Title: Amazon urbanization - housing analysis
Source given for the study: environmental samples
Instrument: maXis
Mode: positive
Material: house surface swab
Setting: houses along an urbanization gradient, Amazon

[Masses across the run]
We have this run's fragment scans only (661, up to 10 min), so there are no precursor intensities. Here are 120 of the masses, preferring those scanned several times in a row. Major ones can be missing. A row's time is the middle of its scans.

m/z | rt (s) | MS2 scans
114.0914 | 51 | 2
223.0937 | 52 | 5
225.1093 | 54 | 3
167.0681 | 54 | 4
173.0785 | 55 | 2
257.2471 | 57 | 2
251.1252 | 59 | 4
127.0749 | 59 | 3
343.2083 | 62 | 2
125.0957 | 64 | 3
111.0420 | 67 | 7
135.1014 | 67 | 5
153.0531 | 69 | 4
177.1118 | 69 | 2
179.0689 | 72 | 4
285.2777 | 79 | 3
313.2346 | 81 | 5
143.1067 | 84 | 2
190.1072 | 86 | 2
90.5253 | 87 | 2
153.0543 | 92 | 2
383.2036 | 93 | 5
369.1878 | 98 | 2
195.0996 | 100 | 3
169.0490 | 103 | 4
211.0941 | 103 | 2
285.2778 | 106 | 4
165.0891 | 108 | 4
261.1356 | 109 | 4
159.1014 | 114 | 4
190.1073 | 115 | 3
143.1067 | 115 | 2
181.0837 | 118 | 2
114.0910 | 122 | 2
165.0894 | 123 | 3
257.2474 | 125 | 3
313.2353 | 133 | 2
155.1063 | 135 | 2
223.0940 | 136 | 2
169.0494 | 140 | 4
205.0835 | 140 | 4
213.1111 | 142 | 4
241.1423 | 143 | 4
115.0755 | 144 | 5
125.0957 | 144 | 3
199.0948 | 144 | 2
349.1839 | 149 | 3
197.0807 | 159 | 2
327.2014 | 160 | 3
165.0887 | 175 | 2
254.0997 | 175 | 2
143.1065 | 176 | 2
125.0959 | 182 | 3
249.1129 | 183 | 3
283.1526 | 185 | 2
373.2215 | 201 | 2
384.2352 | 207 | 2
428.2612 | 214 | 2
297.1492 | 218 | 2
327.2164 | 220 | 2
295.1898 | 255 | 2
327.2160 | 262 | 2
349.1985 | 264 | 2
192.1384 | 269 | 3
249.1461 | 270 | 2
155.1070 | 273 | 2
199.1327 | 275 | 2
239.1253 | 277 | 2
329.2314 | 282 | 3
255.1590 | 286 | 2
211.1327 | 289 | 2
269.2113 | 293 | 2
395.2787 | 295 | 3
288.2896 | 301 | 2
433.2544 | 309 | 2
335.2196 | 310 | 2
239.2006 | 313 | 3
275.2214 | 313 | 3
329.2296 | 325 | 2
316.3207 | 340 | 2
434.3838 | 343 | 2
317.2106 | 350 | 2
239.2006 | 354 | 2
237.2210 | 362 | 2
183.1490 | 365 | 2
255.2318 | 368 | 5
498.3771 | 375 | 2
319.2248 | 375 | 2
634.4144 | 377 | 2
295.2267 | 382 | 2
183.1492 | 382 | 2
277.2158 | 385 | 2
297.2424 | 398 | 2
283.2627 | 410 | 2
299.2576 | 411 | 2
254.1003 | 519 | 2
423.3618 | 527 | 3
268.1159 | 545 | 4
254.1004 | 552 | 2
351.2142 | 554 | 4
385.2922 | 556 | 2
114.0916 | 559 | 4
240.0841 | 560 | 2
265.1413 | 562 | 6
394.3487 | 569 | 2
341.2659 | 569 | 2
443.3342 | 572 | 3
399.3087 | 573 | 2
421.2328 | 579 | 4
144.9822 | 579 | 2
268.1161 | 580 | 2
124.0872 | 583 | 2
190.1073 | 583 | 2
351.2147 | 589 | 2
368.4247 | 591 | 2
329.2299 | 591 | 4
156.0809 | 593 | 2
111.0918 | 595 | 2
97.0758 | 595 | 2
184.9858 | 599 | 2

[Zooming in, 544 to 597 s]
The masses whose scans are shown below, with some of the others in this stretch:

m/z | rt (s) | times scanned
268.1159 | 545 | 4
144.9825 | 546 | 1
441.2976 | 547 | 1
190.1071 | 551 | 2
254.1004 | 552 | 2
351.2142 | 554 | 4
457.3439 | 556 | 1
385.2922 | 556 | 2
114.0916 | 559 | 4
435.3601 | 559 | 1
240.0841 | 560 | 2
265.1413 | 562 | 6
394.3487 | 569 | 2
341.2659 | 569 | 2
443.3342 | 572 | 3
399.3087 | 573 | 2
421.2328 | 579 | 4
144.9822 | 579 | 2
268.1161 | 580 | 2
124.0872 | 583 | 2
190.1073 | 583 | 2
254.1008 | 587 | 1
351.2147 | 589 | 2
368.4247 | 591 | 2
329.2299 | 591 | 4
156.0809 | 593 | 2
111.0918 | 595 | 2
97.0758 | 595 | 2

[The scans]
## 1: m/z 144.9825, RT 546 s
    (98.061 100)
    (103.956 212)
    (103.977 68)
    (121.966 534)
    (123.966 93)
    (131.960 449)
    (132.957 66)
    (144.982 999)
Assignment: Likely inorganic or metal-containing ion. Confidence 0.80.

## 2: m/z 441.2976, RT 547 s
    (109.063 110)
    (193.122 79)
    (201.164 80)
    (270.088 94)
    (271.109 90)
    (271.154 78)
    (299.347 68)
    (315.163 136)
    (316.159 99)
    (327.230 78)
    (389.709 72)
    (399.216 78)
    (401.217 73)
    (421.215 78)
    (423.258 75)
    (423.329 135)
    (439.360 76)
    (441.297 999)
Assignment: Ion formula probably C26H42NaO4+. Another ion of the same compound would help confirm this.

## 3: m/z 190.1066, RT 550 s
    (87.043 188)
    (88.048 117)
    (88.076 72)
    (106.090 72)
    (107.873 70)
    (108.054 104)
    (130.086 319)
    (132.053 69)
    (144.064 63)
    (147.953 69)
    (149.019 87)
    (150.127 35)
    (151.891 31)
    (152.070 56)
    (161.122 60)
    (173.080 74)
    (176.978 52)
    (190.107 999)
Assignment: Ion formula probably C8H16NO4+.

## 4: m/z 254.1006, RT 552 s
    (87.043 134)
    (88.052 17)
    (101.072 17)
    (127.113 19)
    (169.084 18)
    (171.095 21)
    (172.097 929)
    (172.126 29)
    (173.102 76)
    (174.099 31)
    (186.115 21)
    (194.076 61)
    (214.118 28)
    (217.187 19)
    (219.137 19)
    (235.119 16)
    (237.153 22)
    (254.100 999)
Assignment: Likely formula C10H17NO5 ([M+Na]+, ion C10H17NNaO5+). Confidence 0.81. Class: Carboxylic acids and derivatives. A better scan would help confirm this.
Peak assignments:
  87.043: C4H7O2+ (C6H10NNaO3 lost)
  172.097: C8H14NO3+ (C2H3NaO2 lost)
  254.100: precursor
Ranked candidates for C10H17NO5 [M+Na]+:
  2-[acetyl(2-acetyloxyethyl)amino]ethyl acetate, CC(=O)OCCN(CCOC(C)=O)C(C)=O, p=0.34
  (2-acetamido-3-acetyloxybutyl) acetate, CC(=O)NC(COC(C)=O)C(C)OC(C)=O, p=0.03
  something else, p=0.63

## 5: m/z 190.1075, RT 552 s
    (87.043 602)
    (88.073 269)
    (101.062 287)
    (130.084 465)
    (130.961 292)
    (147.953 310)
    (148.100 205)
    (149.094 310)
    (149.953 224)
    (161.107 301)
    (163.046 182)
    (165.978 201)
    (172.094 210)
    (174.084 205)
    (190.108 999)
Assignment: Ion formula probably C8H16NO4+.

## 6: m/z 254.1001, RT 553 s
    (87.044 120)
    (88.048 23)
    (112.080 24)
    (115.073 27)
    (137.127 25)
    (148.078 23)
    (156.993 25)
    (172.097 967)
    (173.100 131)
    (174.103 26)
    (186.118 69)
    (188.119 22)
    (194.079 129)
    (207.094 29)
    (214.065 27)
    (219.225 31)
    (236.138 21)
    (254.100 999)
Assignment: Likely formula C10H17NO5 ([M+Na]+, ion C10H17NNaO5+). Confidence 0.81. Class: Carboxylic acids and derivatives. A better scan would help confirm this.
Peak assignments:
  87.044: C4H7O2+ (C6H10NNaO3 lost)
  172.097: C8H14NO3+ (C2H3NaO2 lost)
  194.079: C8H13NNaO3+ (C2H4O2 lost)
  254.100: precursor
Ranked candidates for C10H17NO5 [M+Na]+:
  2-[acetyl(2-acetyloxyethyl)amino]ethyl acetate, CC(=O)OCCN(CCOC(C)=O)C(C)=O, p=0.34
  (2-acetamido-3-acetyloxybutyl) acetate, CC(=O)NC(COC(C)=O)C(C)OC(C)=O, p=0.03
  something else, p=0.63

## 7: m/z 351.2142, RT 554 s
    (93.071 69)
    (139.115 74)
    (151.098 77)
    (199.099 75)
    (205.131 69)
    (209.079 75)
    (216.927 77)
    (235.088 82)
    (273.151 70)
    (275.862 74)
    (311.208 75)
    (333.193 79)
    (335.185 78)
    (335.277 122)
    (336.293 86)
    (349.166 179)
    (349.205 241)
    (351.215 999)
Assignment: Ion formula probably C18H32NaO5+. The call may need more than this one scan.

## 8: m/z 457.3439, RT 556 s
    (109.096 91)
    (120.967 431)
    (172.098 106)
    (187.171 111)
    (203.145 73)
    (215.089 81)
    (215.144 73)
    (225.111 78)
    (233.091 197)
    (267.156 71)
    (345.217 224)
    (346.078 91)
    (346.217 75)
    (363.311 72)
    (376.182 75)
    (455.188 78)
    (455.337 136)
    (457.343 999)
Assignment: Ion formula probably C24H51NaO4P+.

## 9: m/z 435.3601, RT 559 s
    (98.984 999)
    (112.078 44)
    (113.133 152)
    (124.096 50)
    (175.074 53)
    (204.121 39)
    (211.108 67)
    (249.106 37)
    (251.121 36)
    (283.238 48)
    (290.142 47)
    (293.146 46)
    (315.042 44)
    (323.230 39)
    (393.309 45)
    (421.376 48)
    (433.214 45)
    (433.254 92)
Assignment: Tentatively Tris(2-ethylhexyl)phosphate, CCCCC(CC)COP(=O)(OCC(CC)CCCC)OCC(CC)CCCC (C24H51O4P, [M+H]+). Confidence 0.62. Class: Organic phosphoric acids and derivatives.
Peak assignments:
  98.984: H4O4P+
  113.133: C8H17+
  211.108: C8H20O4P+
Ranked candidates for C24H51O4P [M+H]+:
  Tris(2-ethylhexyl)phosphate, CCCCC(CC)COP(=O)(OCC(CC)CCCC)OCC(CC)CCCC, p=0.62
  something else, p=0.38

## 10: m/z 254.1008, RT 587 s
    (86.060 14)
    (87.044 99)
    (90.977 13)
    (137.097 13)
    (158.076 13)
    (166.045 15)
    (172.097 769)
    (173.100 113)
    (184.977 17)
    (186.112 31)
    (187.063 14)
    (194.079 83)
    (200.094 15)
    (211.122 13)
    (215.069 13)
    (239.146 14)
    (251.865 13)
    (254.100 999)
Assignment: [M+Na]+ of C10H17NO5; a weak lead is 2-[acetyl(2-acetyloxyethyl)amino]ethyl acetate, CC(=O)OCCN(CCOC(C)=O)C(C)=O or something close to it. Confidence 0.51.
Peak assignments:
  87.044: C4H7O2+ (C6H10NNaO3 lost)
  172.097: C8H14NO3+ (C2H3NaO2 lost)
  194.079: C8H13NNaO3+ (C2H4O2 lost)
  254.100: precursor
Ranked candidates for C10H17NO5 [M+Na]+:
  2-[acetyl(2-acetyloxyethyl)amino]ethyl acetate, CC(=O)OCCN(CCOC(C)=O)C(C)=O, p=0.49
  something else, p=0.51

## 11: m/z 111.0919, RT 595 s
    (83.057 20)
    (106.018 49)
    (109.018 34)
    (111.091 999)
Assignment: Ion formula probably C6H11N2+.

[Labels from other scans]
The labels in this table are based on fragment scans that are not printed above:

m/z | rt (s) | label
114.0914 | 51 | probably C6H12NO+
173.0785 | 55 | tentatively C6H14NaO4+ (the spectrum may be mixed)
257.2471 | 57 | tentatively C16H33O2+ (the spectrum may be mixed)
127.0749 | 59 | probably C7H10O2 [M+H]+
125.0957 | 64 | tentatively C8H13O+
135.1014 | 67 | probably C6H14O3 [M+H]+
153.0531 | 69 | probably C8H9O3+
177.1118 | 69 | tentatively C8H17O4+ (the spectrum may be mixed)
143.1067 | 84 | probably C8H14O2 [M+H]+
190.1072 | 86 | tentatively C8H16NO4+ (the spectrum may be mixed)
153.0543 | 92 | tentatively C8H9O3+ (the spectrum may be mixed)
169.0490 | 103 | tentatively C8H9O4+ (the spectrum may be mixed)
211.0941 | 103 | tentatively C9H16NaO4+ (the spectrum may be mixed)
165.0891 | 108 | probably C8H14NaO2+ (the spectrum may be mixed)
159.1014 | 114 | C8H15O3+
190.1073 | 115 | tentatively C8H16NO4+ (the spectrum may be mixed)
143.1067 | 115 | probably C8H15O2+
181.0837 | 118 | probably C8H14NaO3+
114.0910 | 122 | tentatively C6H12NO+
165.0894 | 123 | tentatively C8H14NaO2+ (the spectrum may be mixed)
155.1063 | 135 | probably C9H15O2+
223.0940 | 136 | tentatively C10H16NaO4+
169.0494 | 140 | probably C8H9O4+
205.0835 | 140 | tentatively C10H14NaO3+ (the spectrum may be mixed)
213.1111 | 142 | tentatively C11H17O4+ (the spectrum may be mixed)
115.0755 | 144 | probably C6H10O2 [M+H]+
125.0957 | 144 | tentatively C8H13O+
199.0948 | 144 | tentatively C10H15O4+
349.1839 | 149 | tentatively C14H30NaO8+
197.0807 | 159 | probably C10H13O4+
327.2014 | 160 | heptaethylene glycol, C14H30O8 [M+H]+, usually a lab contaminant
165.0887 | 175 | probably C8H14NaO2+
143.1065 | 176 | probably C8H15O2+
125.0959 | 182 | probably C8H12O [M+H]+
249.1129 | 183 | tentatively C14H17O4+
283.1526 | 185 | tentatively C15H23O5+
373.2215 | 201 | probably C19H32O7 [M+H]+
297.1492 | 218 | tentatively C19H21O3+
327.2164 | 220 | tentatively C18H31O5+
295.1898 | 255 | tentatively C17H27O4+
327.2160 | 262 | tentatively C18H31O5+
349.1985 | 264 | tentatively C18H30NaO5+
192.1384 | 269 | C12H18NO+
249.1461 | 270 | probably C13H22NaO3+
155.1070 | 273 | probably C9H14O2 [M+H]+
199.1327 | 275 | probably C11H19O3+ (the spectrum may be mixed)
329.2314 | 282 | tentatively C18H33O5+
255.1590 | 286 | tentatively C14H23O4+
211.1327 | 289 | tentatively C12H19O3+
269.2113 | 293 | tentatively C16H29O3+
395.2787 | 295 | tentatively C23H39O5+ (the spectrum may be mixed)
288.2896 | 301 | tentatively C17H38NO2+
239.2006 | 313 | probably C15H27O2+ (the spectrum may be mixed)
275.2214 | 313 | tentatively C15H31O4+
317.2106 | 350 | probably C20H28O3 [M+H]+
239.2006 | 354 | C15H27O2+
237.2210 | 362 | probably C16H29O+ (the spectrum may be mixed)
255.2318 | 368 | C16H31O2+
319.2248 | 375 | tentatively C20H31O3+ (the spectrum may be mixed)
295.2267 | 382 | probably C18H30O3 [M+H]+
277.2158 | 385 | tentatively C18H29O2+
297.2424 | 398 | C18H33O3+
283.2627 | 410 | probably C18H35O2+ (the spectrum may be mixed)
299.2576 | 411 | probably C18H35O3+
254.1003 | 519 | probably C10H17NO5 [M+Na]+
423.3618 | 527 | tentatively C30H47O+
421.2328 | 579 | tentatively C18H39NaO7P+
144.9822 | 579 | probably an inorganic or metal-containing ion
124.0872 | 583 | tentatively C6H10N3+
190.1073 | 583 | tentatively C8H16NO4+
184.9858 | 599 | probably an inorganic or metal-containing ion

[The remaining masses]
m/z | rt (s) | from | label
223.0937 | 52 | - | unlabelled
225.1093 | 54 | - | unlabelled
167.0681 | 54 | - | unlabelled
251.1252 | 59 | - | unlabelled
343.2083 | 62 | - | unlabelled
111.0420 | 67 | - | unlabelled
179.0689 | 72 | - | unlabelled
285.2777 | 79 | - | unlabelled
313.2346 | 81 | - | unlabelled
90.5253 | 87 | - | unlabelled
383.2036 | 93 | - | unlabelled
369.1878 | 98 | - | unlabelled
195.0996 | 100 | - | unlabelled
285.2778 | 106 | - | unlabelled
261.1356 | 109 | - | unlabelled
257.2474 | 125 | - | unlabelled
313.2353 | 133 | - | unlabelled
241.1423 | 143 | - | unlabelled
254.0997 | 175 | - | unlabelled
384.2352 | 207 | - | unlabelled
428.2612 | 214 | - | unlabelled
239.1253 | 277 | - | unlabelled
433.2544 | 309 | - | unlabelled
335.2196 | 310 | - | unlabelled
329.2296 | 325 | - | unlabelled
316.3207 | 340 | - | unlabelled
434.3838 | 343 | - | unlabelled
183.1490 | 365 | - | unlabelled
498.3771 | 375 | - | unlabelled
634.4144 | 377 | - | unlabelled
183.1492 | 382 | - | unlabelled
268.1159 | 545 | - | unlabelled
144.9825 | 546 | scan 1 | probably an inorganic or metal-containing ion
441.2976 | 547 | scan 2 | tentatively C26H42NaO4+
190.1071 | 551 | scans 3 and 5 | tentatively C8H16NO4+
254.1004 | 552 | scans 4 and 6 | probably C10H17NO5 [M+Na]+
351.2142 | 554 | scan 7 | tentatively C18H32NaO5+
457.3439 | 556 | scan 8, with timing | probably [M+Na]+ of the molecule that gives 435.3601 (tentatively Tris(2-ethylhexyl)phosphate), usually a lab contaminant
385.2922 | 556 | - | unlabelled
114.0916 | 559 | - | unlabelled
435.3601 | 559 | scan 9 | tentatively Tris(2-ethylhexyl)phosphate, C24H51O4P [M+H]+, usually a lab contaminant
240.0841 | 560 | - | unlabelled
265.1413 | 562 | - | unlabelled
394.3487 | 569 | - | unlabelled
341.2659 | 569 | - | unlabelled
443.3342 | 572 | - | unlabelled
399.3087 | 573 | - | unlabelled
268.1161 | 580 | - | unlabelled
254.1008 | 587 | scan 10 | tentatively 2-[acetyl(2-acetyloxyethyl)amino]ethyl acetate or an isomer, C10H17NO5 [M+Na]+, usually a lab contaminant
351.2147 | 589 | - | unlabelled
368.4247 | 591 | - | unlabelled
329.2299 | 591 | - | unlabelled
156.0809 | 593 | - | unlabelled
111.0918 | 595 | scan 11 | tentatively C6H11N2+
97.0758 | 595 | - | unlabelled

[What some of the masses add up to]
- At 559 s, 2 masses probably come from one molecule, tentatively Tris(2-ethylhexyl)phosphate (C24H51O4P), usually a lab contaminant: 435.3601 [M+H]+ and 457.3439 [M+Na]+.